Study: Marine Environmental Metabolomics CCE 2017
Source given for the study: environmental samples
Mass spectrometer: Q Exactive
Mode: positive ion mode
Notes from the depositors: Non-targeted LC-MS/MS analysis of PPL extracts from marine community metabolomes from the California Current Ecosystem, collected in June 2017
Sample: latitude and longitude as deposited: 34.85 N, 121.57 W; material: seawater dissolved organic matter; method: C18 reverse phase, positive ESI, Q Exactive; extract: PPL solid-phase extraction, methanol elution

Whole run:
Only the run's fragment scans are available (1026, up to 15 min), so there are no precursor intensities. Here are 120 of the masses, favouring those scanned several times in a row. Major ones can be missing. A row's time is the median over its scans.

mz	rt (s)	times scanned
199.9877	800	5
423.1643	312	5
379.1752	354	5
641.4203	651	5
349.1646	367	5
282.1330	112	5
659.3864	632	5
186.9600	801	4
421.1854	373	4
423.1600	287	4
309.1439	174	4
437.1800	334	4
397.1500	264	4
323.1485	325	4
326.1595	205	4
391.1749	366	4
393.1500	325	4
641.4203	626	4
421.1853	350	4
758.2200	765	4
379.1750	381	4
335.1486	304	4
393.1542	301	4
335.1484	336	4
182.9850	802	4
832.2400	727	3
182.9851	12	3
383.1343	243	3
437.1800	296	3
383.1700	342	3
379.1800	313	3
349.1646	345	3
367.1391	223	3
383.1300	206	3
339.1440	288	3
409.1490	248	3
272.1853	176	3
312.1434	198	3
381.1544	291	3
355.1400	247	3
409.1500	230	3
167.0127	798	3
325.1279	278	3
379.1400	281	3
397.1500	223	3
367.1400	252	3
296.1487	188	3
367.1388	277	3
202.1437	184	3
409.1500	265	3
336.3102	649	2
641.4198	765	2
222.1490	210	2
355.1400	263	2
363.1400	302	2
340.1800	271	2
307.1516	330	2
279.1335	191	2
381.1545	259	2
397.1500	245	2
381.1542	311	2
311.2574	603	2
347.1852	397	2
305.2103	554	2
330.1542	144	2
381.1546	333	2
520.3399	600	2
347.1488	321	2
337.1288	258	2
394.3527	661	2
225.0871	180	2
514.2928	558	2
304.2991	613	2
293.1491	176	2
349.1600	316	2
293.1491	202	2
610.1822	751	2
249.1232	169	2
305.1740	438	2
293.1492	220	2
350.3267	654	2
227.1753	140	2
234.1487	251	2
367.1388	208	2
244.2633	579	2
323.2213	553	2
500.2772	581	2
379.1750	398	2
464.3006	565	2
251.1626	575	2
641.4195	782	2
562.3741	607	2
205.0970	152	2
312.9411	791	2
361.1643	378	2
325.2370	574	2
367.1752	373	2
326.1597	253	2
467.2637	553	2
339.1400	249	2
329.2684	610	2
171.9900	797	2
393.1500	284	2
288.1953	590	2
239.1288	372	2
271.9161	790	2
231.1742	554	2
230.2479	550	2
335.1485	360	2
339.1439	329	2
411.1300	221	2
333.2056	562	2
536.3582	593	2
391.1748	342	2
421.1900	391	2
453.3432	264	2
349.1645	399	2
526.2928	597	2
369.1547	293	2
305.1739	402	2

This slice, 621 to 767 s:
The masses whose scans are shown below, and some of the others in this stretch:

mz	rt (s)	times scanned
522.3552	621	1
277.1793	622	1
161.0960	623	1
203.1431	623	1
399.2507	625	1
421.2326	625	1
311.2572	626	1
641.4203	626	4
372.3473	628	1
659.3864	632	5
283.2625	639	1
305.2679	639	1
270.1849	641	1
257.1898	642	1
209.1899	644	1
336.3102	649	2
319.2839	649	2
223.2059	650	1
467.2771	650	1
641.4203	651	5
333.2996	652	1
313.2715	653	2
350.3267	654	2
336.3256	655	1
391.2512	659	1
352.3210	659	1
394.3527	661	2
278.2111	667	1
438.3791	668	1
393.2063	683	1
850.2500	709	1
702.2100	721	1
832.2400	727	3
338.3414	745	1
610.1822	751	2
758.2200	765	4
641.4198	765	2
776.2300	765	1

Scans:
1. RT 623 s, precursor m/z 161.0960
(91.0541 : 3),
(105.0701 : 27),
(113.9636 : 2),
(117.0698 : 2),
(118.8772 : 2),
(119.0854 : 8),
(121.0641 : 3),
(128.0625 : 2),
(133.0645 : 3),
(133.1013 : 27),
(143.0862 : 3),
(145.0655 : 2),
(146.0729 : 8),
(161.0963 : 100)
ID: The ion is C11H13O+. (p = 1.00).
Annotated peaks: 91.0541: C7H7+ (C4H6O lost); 105.0701: C8H9+ (C3H4O lost); 117.0698: C9H9+ (C2H4O lost); 119.0854: C9H11+ (C2H2O lost); 121.0641: C8H9O+ (C3H4 lost); 133.0645: C9H9O+ (C2H4 lost); 133.1013: C10H13+ (CO lost); 143.0862: C11H11+ (H2O lost); 145.0655: C10H9O+ (CH4 lost); 146.0729: C10H10O+•; 161.0963: C11H13O+ (precursor)

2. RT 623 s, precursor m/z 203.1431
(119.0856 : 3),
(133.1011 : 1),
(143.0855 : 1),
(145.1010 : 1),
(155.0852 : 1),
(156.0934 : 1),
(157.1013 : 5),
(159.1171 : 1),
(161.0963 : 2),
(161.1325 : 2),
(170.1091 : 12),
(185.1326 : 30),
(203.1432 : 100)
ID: The ion is C14H19O+. (p = 1.00).
Annotated peaks: 119.0856: C9H11+ (C5H8O lost); 157.1013: C12H13+ (C2H6O lost); 161.0963: C11H13O+ (C3H6 lost); 161.1325: C12H17+ (C2H2O lost); 170.1091: C13H14+•; 185.1326: C14H17+ (H2O lost); 203.1432: C14H19O+ (precursor)

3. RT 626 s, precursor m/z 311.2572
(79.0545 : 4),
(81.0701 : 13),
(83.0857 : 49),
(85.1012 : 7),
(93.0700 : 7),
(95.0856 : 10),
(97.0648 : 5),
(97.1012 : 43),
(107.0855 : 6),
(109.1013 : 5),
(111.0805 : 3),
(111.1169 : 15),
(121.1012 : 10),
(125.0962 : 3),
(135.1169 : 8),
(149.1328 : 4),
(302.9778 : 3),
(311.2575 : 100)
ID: The ion is C19H35O3+. (p = 1.00). Likely class: Glycerolipids.
Annotated peaks: 79.0545: C6H7+; 81.0701: C6H9+; 83.0857: C6H11+; 85.1012: C6H13+; 93.0700: C7H9+; 95.0856: C7H11+; 97.0648: C6H9O+; 97.1012: C7H13+; 107.0855: C8H11+; 109.1013: C8H13+; 111.0805: C7H11O+; 111.1169: C8H15+; 121.1012: C9H13+; 125.0962: C8H13O+; 135.1169: C10H15+; 149.1328: C11H17+; 311.2575: C19H35O3+ (precursor)

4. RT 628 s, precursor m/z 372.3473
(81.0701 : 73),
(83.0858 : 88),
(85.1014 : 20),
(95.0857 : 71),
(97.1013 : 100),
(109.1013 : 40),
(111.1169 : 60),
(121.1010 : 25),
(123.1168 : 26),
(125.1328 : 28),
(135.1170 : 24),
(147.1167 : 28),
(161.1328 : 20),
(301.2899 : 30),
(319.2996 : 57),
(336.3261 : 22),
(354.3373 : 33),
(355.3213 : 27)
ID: The ion is C22H46NO3+. (p = 1.00).
Annotated peaks: 81.0701: C6H9+; 83.0858: C6H11+; 85.1014: C6H13+; 95.0857: C7H11+; 97.1013: C7H13+; 109.1013: C8H13+; 111.1169: C8H15+; 121.1010: C9H13+; 123.1168: C9H15+; 125.1328: C9H17+; 135.1170: C10H15+; 147.1167: C11H15+; 161.1328: C12H17+; 301.2899: C22H37+; 319.2996: C22H39O+ (2 H2O + NH3 lost); 336.3261: C22H42NO+ (2 H2O lost); 354.3373: C22H44NO2+ (H2O lost); 355.3213: C22H43O3+ (NH3 lost)

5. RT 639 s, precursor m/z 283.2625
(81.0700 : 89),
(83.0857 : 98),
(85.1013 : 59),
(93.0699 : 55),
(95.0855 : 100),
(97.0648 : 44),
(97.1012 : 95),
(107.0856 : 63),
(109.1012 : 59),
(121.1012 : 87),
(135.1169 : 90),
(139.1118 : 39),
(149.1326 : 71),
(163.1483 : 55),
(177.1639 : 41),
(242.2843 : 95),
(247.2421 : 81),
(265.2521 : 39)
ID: C18H35O2+; most likely C18H34O2 as [M+H]+. No structure assigned. (p = 0.75).
Annotated peaks: 81.0700: C6H9+; 83.0857: C6H11+; 85.1013: C6H13+; 93.0699: C7H9+; 95.0855: C7H11+; 97.0648: C6H9O+; 97.1012: C7H13+; 107.0856: C8H11+; 109.1012: C8H13+; 121.1012: C9H13+; 135.1169: C10H15+; 139.1118: C9H15O+; 149.1326: C11H17+; 247.2421: C18H31+ (2 H2O lost); 265.2521: C18H33O+ (H2O lost)

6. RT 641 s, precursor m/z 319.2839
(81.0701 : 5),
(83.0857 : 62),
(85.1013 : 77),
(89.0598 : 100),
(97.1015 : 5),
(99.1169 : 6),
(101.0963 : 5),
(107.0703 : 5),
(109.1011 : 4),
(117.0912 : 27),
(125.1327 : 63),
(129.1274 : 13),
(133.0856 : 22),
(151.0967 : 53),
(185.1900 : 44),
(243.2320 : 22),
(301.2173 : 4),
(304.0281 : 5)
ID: The ion is C18H39O4+. (p = 0.97). Likely class: Organooxygen compounds.
Annotated peaks: 81.0701: C6H9+; 83.0857: C6H11+; 85.1013: C6H13+; 97.1015: C7H13+; 99.1169: C7H15+; 101.0963: C6H13O+; 107.0703: C4H11O3+; 109.1011: C8H13+; 117.0912: C6H13O2+; 125.1327: C9H17+; 129.1274: C8H17O+; 151.0967: C6H15O4+; 185.1900: C12H25O+; 243.2320: C15H31O2+ (C3H8O2 lost)

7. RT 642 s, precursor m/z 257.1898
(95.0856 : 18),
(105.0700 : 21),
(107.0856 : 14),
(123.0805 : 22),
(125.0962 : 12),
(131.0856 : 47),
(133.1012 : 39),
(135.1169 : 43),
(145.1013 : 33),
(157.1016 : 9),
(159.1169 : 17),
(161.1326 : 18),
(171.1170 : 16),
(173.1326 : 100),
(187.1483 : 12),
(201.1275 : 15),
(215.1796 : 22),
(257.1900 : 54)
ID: The ion is C18H25O+. (p = 1.00).
Annotated peaks: 95.0856: C7H11+; 105.0700: C8H9+; 107.0856: C8H11+; 123.0805: C8H11O+; 125.0962: C8H13O+; 131.0856: C10H11+; 133.1012: C10H13+; 135.1169: C10H15+; 157.1016: C12H13+; 159.1169: C12H15+ (C6H10O lost); 161.1326: C12H17+ (C6H8O lost); 171.1170: C13H15+ (C5H10O lost); 173.1326: C13H17+ (C5H8O lost); 187.1483: C14H19+ (C4H6O lost); 201.1275: C14H17O+ (C4H8 lost); 215.1796: C16H23+ (C2H2O lost); 257.1900: C18H25O+ (precursor)

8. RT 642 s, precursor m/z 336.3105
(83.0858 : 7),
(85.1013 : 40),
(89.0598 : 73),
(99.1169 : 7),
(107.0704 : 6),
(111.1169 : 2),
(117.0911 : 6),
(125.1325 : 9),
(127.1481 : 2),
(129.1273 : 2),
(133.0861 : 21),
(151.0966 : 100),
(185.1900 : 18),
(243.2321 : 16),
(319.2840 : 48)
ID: Likely Triethylene Glycol Monododecyl Ether, CCCCCCCCCCCCOCCOCCOCCO or a close isomer (C18H38O4, [M+NH4]+). (p = 0.71). Likely class: Organooxygen compounds.
Annotated peaks: 83.0858: C6H11+; 85.1013: C6H13+; 99.1169: C7H15+; 107.0704: C4H11O3+; 117.0911: C6H13O2+; 125.1325: C9H17+; 151.0966: C6H15O4+; 243.2321: C15H31O2+; 319.2840: C18H39O4+ (NH3 lost)

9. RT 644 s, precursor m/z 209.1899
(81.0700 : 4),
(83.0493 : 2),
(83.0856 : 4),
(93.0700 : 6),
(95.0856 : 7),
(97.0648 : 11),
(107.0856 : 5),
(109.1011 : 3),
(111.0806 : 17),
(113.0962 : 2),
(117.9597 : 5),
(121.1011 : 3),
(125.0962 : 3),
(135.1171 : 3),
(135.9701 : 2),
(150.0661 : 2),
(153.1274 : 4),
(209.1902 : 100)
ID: The ion is C14H25O+. (p = 1.00).
Annotated peaks: 81.0700: C6H9+; 83.0493: C5H7O+; 83.0856: C6H11+; 93.0700: C7H9+; 95.0856: C7H11+; 97.0648: C6H9O+; 107.0856: C8H11+; 109.1011: C8H13+; 111.0806: C7H11O+ (C7H14 lost); 113.0962: C7H13O+ (C7H12 lost); 121.1011: C9H13+ (C5H12O lost); 125.0962: C8H13O+ (C6H12 lost); 135.1171: C10H15+ (C4H10O lost); 153.1274: C10H17O+ (C4H8 lost); 209.1902: C14H25O+ (precursor)

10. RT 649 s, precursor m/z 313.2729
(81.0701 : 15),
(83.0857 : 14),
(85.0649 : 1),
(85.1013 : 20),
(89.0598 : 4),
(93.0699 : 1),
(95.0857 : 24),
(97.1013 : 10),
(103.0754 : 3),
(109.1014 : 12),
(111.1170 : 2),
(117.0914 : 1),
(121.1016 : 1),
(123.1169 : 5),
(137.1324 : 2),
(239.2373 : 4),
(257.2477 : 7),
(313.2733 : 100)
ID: The ion is C19H37O3+. (p = 1.00). Likely class: Glycerolipids.
Annotated peaks: 81.0701: C6H9+; 83.0857: C6H11+; 85.0649: C5H9O+; 85.1013: C6H13+; 95.0857: C7H11+; 97.1013: C7H13+; 103.0754: C5H11O2+; 109.1014: C8H13+; 111.1170: C8H15+; 117.0914: C6H13O2+; 121.1016: C9H13+; 123.1169: C9H15+; 137.1324: C10H17+; 239.2373: C16H31O+ (C3H6O2 lost); 257.2477: C16H33O2+ (C3H4O lost); 313.2733: C19H37O3+ (precursor)

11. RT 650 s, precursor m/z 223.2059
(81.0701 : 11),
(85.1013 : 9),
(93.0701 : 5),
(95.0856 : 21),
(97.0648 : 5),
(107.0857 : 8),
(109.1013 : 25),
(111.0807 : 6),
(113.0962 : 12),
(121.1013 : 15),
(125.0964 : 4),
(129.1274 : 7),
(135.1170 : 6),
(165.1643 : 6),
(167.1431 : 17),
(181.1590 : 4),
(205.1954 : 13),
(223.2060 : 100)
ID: C15H27O+; most likely C15H26O as [M+H]+. No structure assigned. (p = 0.74).
Annotated peaks: 81.0701: C6H9+; 85.1013: C6H13+; 93.0701: C7H9+; 95.0856: C7H11+; 97.0648: C6H9O+; 107.0857: C8H11+; 109.1013: C8H13+; 111.0807: C7H11O+; 113.0962: C7H13O+; 121.1013: C9H13+; 125.0964: C8H13O+ (C7H14 lost); 129.1274: C8H17O+ (C7H10 lost); 135.1170: C10H15+ (C5H12O lost); 165.1643: C12H21+ (C3H6O lost); 167.1431: C11H19O+ (C4H8 lost); 181.1590: C12H21O+ (C3H6 lost); 205.1954: C15H25+ (H2O lost); 223.2060: C15H27O+ (precursor)

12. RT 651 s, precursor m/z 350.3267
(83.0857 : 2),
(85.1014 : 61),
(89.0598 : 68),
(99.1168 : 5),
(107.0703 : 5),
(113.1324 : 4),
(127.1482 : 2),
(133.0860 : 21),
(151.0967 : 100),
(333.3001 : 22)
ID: [M+NH4]+ of C19H40O4; a weak lead is 2-[2-(2-tridecoxyethoxy)ethoxy]ethanol, CCCCCCCCCCCCCOCCOCCOCCO or something close to it. (p = 0.57). Likely class: Organooxygen compounds.
Annotated peaks: 85.1014: C6H13+; 99.1168: C7H15+; 107.0703: C4H11O3+; 151.0967: C6H15O4+; 333.3001: C19H41O4+ (NH3 lost)

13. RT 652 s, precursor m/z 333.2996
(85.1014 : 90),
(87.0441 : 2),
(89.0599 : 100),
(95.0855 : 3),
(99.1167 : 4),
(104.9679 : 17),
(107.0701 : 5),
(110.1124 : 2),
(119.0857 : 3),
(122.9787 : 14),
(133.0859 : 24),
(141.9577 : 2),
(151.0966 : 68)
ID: Comes out with scan 12, and the two masses fit one molecule, C19H40O4, as [M+NH4]+ there and [M+H]+ here. That would make the ion C19H41O4+.
Annotated peaks: 85.1014: C6H13+; 107.0701: C4H11O3+; 151.0966: C6H15O4+

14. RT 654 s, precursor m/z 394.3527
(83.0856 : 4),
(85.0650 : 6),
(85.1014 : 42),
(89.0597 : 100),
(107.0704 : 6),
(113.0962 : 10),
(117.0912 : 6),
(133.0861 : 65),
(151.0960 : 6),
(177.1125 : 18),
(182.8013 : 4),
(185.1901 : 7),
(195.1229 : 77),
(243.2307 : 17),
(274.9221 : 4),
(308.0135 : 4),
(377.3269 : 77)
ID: C21H48NO5+; most likely C21H44O5 as [M+NH4]+. No structure assigned. (p = 0.92). Likely class: Organooxygen compounds.
Annotated peaks: 83.0856: C6H11+; 85.0650: C5H9O+; 85.1014: C6H13+; 107.0704: C4H11O3+; 113.0962: C7H13O+; 117.0912: C6H13O2+; 151.0960: C6H15O4+; 185.1901: C12H25O+; 195.1229: C8H19O5+; 377.3269: C21H45O5+ (NH3 lost)
Candidates for C21H44O5 [M+NH4]+, with the chance of each: 2-[2-[2-(2-tridecoxyethoxy)ethoxy]ethoxy]ethanol, CCCCCCCCCCCCCOCCOCCOCCOCCO 13%; 2-[2-[2-(2-tridecan-7-yloxyethoxy)ethoxy]ethoxy]ethanol, CCCCCCC(CCCCCC)OCCOCCOCCOCCO 6%; CCCCCCCCCCCC(C)OCCOCCOCCOCCO (in silico) 4%; something else 77%

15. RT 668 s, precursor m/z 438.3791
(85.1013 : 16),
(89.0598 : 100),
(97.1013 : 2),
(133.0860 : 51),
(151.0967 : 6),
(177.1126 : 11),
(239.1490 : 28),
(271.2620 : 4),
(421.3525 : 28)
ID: C23H52NO6+; most likely C23H48O6 as [M+NH4]+. No structure assigned. (p = 0.99). Likely class: Organooxygen compounds.
Annotated peaks: 85.1013: C6H13+; 151.0967: C6H15O4+; 239.1490: C10H23O6+; 421.3525: C23H49O6+ (NH3 lost)

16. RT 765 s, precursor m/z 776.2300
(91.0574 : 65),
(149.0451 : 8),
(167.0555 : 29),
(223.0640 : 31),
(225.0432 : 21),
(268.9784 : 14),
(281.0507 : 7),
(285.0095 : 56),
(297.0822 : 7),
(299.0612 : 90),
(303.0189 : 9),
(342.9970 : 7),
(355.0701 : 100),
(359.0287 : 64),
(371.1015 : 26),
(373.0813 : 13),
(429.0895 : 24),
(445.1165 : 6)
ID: Reads as siloxane background ion. (p = 0.95)

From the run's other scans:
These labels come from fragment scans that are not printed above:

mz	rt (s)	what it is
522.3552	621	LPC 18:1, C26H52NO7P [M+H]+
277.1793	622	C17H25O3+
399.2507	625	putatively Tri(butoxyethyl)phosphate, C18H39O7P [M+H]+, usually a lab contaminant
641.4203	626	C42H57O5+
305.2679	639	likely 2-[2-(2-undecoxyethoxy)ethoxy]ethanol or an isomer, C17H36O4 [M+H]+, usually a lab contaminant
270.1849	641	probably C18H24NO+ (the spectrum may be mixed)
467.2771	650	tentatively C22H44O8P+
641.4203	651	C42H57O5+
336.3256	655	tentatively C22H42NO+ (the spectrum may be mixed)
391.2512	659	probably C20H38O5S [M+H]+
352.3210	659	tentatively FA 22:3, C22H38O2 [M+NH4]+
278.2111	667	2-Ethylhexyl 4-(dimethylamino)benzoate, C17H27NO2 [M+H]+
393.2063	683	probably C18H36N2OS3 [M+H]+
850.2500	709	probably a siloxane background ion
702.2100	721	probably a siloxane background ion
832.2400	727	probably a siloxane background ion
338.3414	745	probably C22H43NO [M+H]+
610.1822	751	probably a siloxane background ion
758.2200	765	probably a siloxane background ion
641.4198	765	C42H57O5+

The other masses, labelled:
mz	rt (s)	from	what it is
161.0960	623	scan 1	C11H13O+
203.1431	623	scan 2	C14H19O+
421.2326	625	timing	probably [M+Na]+ of the molecule that gives 399.2507 (putatively Tri(butoxyethyl)phosphate), usually a lab contaminant
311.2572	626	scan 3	C19H35O3+
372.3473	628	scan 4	C22H46NO3+
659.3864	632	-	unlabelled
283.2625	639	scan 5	probably C18H34O2 [M+H]+
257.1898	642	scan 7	C18H25O+
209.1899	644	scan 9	C14H25O+
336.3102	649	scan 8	likely Triethylene Glycol Monododecyl Ether or an isomer, C18H38O4 [M+NH4]+, usually a lab contaminant
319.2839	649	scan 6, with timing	probably [M+H]+ of the molecule that gives 336.3102 (likely Triethylene Glycol Monododecyl Ether or an isomer), usually a lab contaminant
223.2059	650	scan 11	probably C15H26O [M+H]+
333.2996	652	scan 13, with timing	probably [M+H]+ of the molecule that gives 350.3267 (tentatively 2-[2-(2-tridecoxyethoxy)ethoxy]ethanol or an isomer), usually a lab contaminant
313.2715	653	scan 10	C19H37O3+
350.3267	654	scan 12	tentatively 2-[2-(2-tridecoxyethoxy)ethoxy]ethanol or an isomer, C19H40O4 [M+NH4]+, usually a lab contaminant
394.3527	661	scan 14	probably C21H44O5 [M+NH4]+
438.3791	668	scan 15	probably C23H48O6 [M+NH4]+
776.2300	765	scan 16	probably a siloxane background ion

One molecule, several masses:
- At 625 s, 2 masses probably come from one molecule, putatively Tri(butoxyethyl)phosphate (C18H39O7P), usually a lab contaminant: 399.2507 [M+H]+ and 421.2326 [M+Na]+.
- At 649 s, 2 masses probably come from one molecule, likely Triethylene Glycol Monododecyl Ether or an isomer (C18H38O4), usually a lab contaminant: 336.3102 [M+NH4]+ and 319.2839 [M+H]+.
- At 654 s, 2 masses probably come from one molecule, tentatively 2-[2-(2-tridecoxyethoxy)ethoxy]ethanol or an isomer (C19H40O4), usually a lab contaminant: 350.3267 [M+NH4]+ and 333.2996 [M+H]+.